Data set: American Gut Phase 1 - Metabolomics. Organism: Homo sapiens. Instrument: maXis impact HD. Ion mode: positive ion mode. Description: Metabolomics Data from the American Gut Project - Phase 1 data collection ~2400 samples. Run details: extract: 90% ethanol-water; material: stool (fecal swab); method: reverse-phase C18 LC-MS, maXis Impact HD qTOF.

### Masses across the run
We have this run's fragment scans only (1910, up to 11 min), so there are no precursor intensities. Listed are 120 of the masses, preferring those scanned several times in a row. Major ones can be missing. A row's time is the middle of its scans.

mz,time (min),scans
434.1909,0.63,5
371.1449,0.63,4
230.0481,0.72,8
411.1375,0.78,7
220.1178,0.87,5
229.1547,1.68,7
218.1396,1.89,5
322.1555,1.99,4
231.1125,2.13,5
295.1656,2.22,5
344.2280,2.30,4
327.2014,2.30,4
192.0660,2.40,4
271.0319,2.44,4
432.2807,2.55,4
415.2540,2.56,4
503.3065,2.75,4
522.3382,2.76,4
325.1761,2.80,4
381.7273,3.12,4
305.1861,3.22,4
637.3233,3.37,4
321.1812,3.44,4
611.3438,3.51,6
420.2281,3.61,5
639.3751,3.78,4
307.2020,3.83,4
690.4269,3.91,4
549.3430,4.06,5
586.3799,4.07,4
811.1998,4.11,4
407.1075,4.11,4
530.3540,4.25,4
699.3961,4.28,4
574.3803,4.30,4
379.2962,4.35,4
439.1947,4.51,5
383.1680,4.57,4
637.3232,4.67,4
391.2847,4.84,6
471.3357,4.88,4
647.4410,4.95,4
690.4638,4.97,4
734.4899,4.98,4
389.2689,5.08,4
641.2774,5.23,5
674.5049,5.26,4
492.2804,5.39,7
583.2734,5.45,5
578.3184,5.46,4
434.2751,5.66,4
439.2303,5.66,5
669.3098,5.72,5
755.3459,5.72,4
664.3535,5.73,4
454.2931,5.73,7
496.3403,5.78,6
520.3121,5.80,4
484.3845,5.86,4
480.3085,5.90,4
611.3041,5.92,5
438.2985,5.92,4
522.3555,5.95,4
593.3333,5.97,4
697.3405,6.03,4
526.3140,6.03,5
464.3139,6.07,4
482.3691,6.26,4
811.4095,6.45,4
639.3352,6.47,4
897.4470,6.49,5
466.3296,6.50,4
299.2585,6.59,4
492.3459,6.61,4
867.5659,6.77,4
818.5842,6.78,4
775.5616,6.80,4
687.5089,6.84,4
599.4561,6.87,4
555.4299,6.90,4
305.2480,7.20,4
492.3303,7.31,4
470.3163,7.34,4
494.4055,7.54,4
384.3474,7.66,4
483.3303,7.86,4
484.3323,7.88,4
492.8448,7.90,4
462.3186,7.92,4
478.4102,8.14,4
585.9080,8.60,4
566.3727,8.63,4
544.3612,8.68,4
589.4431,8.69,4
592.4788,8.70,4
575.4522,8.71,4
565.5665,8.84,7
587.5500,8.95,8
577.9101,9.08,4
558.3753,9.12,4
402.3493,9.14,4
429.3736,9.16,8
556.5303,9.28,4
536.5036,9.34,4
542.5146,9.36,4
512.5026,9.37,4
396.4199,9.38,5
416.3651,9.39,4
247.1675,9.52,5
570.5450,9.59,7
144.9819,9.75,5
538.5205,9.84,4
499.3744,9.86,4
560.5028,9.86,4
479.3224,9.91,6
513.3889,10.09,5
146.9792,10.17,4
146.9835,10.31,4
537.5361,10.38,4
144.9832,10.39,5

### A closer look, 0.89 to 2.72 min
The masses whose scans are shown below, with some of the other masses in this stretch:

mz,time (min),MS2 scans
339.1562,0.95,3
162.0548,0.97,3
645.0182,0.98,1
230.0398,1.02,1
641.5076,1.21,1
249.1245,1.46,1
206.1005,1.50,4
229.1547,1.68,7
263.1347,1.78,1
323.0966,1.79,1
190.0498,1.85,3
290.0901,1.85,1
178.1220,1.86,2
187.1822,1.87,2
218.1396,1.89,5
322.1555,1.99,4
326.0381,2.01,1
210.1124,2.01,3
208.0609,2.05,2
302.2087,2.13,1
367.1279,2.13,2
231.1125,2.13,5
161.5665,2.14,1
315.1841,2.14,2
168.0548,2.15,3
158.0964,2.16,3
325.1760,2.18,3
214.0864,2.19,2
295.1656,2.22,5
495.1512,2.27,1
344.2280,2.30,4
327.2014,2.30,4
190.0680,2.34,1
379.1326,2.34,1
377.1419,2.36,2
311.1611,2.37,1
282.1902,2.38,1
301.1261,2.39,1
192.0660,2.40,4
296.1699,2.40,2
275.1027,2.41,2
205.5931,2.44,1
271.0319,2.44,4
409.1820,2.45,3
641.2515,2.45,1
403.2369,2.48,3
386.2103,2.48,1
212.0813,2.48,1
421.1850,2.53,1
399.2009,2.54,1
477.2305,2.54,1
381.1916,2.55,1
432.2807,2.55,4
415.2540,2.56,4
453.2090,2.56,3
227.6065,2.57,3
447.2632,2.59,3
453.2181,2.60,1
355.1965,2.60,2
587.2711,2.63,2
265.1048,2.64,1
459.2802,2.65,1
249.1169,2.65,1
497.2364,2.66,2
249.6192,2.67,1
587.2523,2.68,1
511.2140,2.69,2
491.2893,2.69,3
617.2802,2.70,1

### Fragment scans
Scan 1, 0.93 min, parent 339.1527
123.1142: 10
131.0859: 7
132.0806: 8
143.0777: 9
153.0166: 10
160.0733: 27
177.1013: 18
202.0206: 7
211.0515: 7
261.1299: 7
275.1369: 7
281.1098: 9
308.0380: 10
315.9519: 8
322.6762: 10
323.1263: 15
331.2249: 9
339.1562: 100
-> Mass differences fit CH2O2 + H2O to 275.1369, C6H10O5 to 177.1013. Fragments with one fitting formula: 132.0806 C9H10N+, 131.0859 C10H11+.

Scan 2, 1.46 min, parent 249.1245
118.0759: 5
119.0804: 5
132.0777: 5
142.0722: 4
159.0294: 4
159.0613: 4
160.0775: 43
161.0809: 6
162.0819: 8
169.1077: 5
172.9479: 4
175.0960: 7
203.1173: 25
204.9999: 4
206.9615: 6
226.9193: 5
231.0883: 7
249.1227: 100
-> Ion formula probably C13H17N2O3+. This scan alone may not settle the call.

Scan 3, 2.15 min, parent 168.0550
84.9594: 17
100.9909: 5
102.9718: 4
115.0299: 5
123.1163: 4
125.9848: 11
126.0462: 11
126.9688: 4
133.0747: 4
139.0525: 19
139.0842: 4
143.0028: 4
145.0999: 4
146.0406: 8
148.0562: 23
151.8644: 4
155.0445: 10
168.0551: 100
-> Not annotated.

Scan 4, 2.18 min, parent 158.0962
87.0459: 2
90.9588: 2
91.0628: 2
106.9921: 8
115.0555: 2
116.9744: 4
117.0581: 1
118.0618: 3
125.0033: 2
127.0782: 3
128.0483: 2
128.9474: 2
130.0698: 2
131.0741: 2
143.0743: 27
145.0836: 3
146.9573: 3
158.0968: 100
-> Composition C11H12N+; not identified further. This scan alone may not settle the call.

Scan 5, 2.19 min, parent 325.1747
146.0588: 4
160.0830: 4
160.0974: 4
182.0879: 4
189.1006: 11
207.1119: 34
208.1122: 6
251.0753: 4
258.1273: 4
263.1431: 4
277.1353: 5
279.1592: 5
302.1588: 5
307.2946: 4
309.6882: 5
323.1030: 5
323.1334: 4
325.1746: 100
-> Ion formula probably C16H25N2O5+. This scan alone may not settle the call.

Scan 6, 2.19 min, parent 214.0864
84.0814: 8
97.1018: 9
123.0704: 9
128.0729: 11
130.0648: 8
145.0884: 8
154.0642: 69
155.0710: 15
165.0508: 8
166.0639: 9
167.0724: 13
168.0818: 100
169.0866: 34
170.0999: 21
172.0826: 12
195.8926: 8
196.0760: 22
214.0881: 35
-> Composition C13H12NO2+; not identified further. This scan alone may not settle the call.

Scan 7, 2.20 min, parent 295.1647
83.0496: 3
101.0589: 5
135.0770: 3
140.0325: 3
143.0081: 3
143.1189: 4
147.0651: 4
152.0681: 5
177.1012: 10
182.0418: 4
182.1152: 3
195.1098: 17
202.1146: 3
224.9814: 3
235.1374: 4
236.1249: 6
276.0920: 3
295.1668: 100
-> Composition C15H23N2O4+; not identified further. This scan alone may not settle the call.

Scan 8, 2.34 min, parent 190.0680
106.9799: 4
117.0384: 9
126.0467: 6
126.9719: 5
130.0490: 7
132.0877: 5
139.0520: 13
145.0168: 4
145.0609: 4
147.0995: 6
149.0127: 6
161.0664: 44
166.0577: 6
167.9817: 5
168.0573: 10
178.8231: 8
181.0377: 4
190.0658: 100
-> Fragments with one fitting formula: 145.0609 C5H9N2O3+.

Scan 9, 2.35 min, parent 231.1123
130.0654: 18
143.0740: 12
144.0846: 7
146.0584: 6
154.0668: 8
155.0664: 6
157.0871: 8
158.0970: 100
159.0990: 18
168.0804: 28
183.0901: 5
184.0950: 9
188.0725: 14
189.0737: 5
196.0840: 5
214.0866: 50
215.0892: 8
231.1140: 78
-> [M+H]+ of C13H14N2O2, probably Tetrahydroharman-3-carboxylic acid, CC1NC(C(=O)O)Cc2c1[nH]c1ccccc21. Likely class: Harmala alkaloids. This scan alone may not settle the call.
Peak formulas, by exact mass: 130.0654 = C9H8N+ indolylmethyl (quinolinium) | 143.0740 = C10H9N+• | 158.0970 = C11H12N+ (loss of C2H3NO2) | 168.0804 = C12H10N+ (loss of CH5NO2) | 214.0866 = C13H12NO2+ (loss of NH3) | 231.1140 = precursor
Structure candidates for C13H14N2O2 [M+H]+, most likely first: Tetrahydroharman-3-carboxylic acid, CC1NC(C(=O)O)Cc2c1[nH]c1ccccc21, p=0.80 | other, p=0.20

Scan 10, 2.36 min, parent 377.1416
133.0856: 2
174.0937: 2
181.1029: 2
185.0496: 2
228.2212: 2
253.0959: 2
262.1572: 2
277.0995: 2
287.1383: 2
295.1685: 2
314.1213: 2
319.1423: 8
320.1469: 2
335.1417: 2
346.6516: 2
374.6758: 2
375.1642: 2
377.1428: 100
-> Ion formula probably C14H26NaO10+. This scan alone may not settle the call.

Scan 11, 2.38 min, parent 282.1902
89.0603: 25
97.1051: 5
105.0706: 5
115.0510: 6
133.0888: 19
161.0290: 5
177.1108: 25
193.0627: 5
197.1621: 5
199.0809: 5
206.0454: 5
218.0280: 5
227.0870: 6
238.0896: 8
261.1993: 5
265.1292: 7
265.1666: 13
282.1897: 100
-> Ion formula probably C12H28NO6+.

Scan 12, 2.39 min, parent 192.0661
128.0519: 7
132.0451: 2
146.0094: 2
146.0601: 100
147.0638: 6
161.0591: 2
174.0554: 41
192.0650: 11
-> [M+H]+ of C10H9NO3, probably (2-oxo-2,3-dihydro-1H-indol-3-yl)acetic acid, O=C(O)CC1C(O)=Nc2ccccc21. Likely class: Indoles and derivatives.
Peak formulas, by exact mass: 146.0601 = C9H8NO+ (loss of CH2O2) | 174.0554 = C10H8NO2+ (loss of H2O) | 192.0650 = precursor
Structure candidates for C10H9NO3 [M+H]+, most likely first: (2-oxo-2,3-dihydro-1H-indol-3-yl)acetic acid, O=C(O)CC1C(O)=Nc2ccccc21, p=0.78 | 4-hydroxy-1,2-dihydroquinoline-2-carboxylic acid, O=C(O)C1C=C(O)c2ccccc2N1, p=0.03 | other, p=0.19

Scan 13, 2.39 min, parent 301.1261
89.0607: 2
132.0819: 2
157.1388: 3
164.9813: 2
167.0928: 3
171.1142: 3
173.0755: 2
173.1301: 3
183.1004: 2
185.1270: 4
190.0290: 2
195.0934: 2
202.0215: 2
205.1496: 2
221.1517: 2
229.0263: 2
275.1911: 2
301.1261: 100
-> Ion formula probably C12H22NaO7+. Another ion of the same compound would help confirm this.

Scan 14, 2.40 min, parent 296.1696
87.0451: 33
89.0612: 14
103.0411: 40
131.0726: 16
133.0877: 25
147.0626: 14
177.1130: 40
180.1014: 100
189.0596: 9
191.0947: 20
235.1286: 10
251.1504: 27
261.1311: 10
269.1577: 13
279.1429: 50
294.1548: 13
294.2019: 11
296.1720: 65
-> Ion formula probably C12H26NO7+. This scan alone may not settle the call.
Peak formulas, by exact mass: 87.0451 = C4H7O2+ | 177.1130 = C8H17O4+ | 180.1014 = C10H14NO2+ | 191.0947 = C11H13NO2+• | 251.1504 = C11H23O6+ (loss of CH3NO) | 279.1429 = C12H23O7+ (loss of NH3) | 296.1720 = precursor

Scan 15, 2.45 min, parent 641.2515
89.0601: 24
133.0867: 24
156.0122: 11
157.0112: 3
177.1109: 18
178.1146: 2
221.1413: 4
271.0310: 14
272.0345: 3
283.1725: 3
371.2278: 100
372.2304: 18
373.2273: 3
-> Fragments with one fitting formula: 89.0601 C4H9O2+. Commonly read as 89.0601 (polyethylene glycol unit), though other structures fit.

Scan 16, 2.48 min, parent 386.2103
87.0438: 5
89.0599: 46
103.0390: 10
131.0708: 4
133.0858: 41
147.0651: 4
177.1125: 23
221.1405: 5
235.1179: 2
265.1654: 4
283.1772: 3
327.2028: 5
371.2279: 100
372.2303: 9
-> Reads as magnesium adduct ion (MgC13H34N2O9+). This scan alone may not settle the call.

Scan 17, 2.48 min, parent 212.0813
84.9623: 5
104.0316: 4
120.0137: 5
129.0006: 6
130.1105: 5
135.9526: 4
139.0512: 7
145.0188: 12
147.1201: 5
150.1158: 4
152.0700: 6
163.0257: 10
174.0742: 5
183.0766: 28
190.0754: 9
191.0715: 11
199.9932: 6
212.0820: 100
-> Ion formula probably C12H10N3O+. This scan alone may not settle the call.

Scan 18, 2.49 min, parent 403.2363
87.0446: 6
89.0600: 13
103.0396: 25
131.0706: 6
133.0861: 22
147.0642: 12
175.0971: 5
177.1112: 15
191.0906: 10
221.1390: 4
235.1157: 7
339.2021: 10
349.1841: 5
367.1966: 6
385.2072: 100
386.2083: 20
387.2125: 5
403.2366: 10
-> Reads as magnesium adduct ion (MgC14H36N4O6Na+).

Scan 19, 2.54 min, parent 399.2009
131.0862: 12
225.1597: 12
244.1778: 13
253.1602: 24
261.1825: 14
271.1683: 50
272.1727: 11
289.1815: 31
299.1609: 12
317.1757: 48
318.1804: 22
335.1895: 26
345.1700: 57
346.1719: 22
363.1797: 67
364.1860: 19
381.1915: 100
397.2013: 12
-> Likely formula C20H30O8 ([M+H]+, ion C20H31O8+).
Peak formulas, by exact mass: 131.0862 = C10H11+ | 253.1602 = C18H21O+ | 271.1683 = C18H23O2+ | 289.1815 = C18H25O3+ | 317.1757 = C19H25O4+ | 345.1700 = C20H25O5+ (loss of 3 H2O) | 363.1797 = C20H27O6+ (loss of 2 H2O) | 381.1915 = C20H29O7+ (loss of H2O)

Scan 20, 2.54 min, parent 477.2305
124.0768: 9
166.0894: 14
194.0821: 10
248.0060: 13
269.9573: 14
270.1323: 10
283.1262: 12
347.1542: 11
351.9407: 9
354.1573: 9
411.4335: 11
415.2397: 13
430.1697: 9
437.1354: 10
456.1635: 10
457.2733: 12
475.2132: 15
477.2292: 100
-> Ion formula probably C20H38NaO11+. Another ion of the same compound would help confirm this.

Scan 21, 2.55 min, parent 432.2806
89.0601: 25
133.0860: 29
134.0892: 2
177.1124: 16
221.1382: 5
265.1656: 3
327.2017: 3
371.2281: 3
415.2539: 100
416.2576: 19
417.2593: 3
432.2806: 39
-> [M+NH4]+ of C18H38O10, probably Nonaethylene glycol, OCCOCCOCCOCCOCCOCCOCCOCCOCCO. Likely class: Organooxygen compounds.
Peak formulas, by exact mass: 89.0601 = C4H9O2+ from *CCOCCO | 177.1124 = C8H17O4+ from *CCOCCOCCOCCO | 221.1382 = C10H21O5+ from *CCOCCOCCOCCOCCO | 415.2539 = C18H39O10+ (loss of NH3) | 432.2806 = precursor
Structure candidates for C18H38O10 [M+NH4]+, most likely first: Nonaethylene glycol, OCCOCCOCCOCCOCCOCCOCCOCCOCCO, p=0.87 | other, p=0.13

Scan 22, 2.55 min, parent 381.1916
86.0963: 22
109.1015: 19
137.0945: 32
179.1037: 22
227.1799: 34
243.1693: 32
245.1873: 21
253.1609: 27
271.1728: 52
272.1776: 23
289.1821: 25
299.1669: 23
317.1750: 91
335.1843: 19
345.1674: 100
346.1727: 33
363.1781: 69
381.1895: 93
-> Elutes with scan 19, and together they fit one molecule, C20H30O8, as [M+H]+ there and [M+H-H2O]+ here. Without that clue: Mass differences fit CH2O2 + H2O to 317.1750. Fragments with one fitting formula: 109.1015 C8H13+, 86.0963 C5H12N+. Commonly read as 86.0963 (leucine or isoleucine immonium), though other structures fit.

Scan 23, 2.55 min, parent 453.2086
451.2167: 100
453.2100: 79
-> Appears at about the same time as scan 21, and the two masses fit one molecule, C18H38O10, as [M+NH4]+ there and [M+K]+ here. The ion is then C18H38KO10+.

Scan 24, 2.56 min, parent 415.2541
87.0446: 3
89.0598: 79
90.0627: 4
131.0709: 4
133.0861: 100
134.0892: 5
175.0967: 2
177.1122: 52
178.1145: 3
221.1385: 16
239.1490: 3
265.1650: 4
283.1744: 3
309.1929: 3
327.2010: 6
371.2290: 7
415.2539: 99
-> Appears at about the same time as scan 21, and the two masses fit one molecule, C18H38O10, as [M+NH4]+ there and [M+H]+ here. Putatively Nonaethylene glycol (C18H38O10, [M+H]+): OCCOCCOCCOCCOCCOCCOCCOCCOCCO. Belongs to Organooxygen compounds.
Peak formulas, by exact mass: 87.0446 = C4H7O2+ | 89.0598 = C4H9O2+ from *CCOCCO | 131.0709 = C6H11O3+ | 175.0967 = C8H15O4+ | 177.1122 = C8H17O4+ from *CCOCCOCCOCCO | 221.1385 = C10H21O5+ from *CCOCCOCCOCCOCCO | 239.1490 = C10H23O6+ from *OCCOCCOCCOCCOCCO | 265.1650 = C12H25O6+ from *CCOCCOCCOCCOCCOCCO | 283.1744 = C12H27O7+ from *OCCOCCOCCOCCOCCOCCO | 309.1929 = C14H29O7+ from *CCOCCOCCOCCOCCOCCOCCO | 327.2010 = C14H31O8+ from *OCCOCCOCCOCCOCCOCCOCCO | 371.2290 = C16H35O9+ (loss of C2H4O) | 415.2539 = precursor

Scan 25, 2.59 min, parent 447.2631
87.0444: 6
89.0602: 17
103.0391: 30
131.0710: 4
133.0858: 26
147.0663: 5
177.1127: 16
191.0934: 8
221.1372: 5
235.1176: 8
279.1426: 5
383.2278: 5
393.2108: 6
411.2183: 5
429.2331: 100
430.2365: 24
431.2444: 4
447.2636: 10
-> Fragments with one fitting formula: 103.0391 C4H7O3+, 89.0602 C4H9O2+, 87.0444 C4H7O2+. Commonly read as 89.0602 (polyethylene glycol unit), though other structures fit.

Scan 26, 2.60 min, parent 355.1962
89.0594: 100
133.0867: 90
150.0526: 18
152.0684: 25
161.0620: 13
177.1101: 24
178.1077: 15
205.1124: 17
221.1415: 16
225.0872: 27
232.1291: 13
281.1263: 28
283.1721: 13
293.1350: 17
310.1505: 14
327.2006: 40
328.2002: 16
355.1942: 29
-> Mass differences fit CO to 327.2006. Fragments with one fitting formula: 89.0594 C4H9O2+. Commonly read as 89.0594 (polyethylene glycol unit), though other structures fit.

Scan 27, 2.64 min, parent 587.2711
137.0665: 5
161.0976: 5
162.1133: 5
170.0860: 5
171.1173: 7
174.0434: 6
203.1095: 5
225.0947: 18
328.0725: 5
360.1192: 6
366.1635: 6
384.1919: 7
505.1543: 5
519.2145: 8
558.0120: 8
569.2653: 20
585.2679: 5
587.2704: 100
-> Mass differences fit C8H13NO5 to 384.1919. Fragments with one fitting formula: 171.1173 C13H15+, 162.1133 C7H16NO3+.

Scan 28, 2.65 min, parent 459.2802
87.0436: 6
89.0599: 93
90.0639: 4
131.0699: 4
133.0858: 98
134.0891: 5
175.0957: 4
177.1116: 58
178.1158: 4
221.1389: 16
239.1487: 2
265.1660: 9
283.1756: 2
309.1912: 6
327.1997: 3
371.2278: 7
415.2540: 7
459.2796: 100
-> [M+H]+ of decaethylene glycol (C20H42O11); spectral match. OCCOCCOCCOCCOCCOCCOCCOCCOCCOCCO. Class: Organic oxygen compounds / Organooxygen compounds.
Peak formulas, by exact mass: 87.0436 = C4H7O2+ | 89.0599 = C4H9O2+ from *CCOCCO | 131.0699 = C6H11O3+ | 175.0957 = C8H15O4+ | 177.1116 = C8H17O4+ from *CCOCCOCCOCCO | 221.1389 = C10H21O5+ from *CCOCCOCCOCCOCCO | 239.1487 = C10H23O6+ from *OCCOCCOCCOCCOCCO | 265.1660 = C12H25O6+ from *CCOCCOCCOCCOCCOCCO | 283.1756 = C12H27O7+ from *OCCOCCOCCOCCOCCOCCO | 309.1912 = C14H29O7+ from *CCOCCOCCOCCOCCOCCOCCO | 371.2278 = C16H35O9+ from *OCCOCCOCCOCCOCCOCCOCCOCCO | 415.2540 = C18H39O10+ (loss of C2H4O) | 459.2796 = precursor

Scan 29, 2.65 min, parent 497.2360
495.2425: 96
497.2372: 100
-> Comes out with scan 28, and the two masses fit one molecule, C20H42O11, as [M+H]+ there and [M+K]+ here. The ion is then C20H42KO11+.

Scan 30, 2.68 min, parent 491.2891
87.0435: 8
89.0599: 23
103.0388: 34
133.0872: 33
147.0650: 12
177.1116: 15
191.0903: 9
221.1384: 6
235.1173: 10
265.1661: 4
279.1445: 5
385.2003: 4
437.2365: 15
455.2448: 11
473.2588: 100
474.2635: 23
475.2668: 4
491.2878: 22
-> Ion formula probably C28H44O5P+. This spectrum alone may not be enough to confirm it.

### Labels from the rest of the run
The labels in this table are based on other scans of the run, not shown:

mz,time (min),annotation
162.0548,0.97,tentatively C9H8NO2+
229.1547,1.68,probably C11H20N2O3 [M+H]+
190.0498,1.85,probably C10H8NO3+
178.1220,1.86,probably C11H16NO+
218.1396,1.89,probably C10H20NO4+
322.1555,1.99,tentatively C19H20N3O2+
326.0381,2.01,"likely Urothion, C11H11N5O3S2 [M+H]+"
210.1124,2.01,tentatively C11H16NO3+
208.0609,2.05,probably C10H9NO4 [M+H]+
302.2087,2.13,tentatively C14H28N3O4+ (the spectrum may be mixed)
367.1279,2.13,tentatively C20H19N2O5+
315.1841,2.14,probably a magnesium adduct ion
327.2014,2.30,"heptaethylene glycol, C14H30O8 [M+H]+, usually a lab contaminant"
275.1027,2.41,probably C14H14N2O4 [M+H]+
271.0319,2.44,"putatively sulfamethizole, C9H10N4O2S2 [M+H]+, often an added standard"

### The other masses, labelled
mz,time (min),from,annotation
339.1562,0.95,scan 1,unassigned
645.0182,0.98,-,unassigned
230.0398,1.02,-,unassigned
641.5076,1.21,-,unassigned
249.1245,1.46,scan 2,tentatively C13H17N2O3+
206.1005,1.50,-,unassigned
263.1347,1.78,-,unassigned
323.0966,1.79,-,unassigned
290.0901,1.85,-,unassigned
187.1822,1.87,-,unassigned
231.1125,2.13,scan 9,"likely Tetrahydroharman-3-carboxylic acid, C13H14N2O2 [M+H]+"
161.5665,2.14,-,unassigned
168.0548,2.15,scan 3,unassigned
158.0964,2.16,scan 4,probably C11H12N+
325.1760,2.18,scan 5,tentatively C16H25N2O5+
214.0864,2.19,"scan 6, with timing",probably [M+H-NH3]+ of the molecule that gives 231.1125 (likely Tetrahydroharman-3-carboxylic acid)
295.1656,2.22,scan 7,probably C15H23N2O4+
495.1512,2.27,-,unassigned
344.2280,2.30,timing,"probably [M+NH4]+ of the molecule that gives 327.2014 (heptaethylene glycol), usually a lab contaminant"
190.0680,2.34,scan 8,unassigned
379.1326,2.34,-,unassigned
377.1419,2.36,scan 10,tentatively C14H26NaO10+
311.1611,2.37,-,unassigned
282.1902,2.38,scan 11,tentatively C12H28NO6+
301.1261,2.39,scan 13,tentatively C12H22NaO7+
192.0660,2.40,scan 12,"likely (2-oxo-2,3-dihydro-1H-indol-3-yl)acetic acid, C10H9NO3 [M+H]+"
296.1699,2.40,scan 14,tentatively C12H26NO7+
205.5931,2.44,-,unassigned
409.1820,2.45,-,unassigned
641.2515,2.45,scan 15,unassigned
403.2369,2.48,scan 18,probably a magnesium adduct ion
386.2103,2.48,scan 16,probably a magnesium adduct ion
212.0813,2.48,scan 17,tentatively C12H10N3O+
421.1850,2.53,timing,probably [M+Na]+ of the molecule that gives 399.2009 (C20H30O8)
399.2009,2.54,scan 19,probably C20H30O8 [M+H]+
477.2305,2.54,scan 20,tentatively C20H38NaO11+
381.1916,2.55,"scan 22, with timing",probably [M+H-H2O]+ of the molecule that gives 399.2009 (C20H30O8)
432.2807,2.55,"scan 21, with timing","probably [M+NH4]+ of the molecule that gives 415.2540 (putatively Nonaethylene glycol), usually a lab contaminant"
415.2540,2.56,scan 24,"putatively Nonaethylene glycol, C18H38O10 [M+H]+, usually a lab contaminant"
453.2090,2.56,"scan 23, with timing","probably [M+K]+ of the molecule that gives 415.2540 (putatively Nonaethylene glycol), usually a lab contaminant"
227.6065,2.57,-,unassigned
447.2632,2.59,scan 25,unassigned
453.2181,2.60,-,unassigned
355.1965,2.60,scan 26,unassigned
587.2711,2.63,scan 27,unassigned
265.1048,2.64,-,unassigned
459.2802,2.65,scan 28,"putatively decaethylene glycol, C20H42O11 [M+H]+, usually a lab contaminant"
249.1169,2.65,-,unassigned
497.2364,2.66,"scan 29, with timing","probably [M+K]+ of the molecule that gives 459.2802 (putatively decaethylene glycol), usually a lab contaminant"
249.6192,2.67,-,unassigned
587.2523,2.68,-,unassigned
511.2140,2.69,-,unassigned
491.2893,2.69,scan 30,tentatively C28H44O5P+
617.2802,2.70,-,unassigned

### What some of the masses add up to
- At 2.13 min, 2 masses probably come from one molecule, likely Tetrahydroharman-3-carboxylic acid (C13H14N2O2): 231.1125 [M+H]+ and 214.0864 [M+H-NH3]+.
- At 2.30 min, 2 masses probably come from one molecule, heptaethylene glycol (C14H30O8), usually a lab contaminant: 327.2014 [M+H]+ and 344.2280 [M+NH4]+.
- At 2.54 min, 3 masses probably come from one molecule, C20H30O8: 399.2009 [M+H]+, 421.1850 [M+Na]+ and 381.1916 [M+H-H2O]+.
- At 2.56 min, 3 masses probably come from one molecule, putatively Nonaethylene glycol (C18H38O10), usually a lab contaminant: 415.2540 [M+H]+, 432.2807 [M+NH4]+ and 453.2090 [M+K]+.
- At 2.65 min, 2 masses probably come from one molecule, putatively decaethylene glycol (C20H42O11), usually a lab contaminant: 459.2802 [M+H]+ and 497.2364 [M+K]+.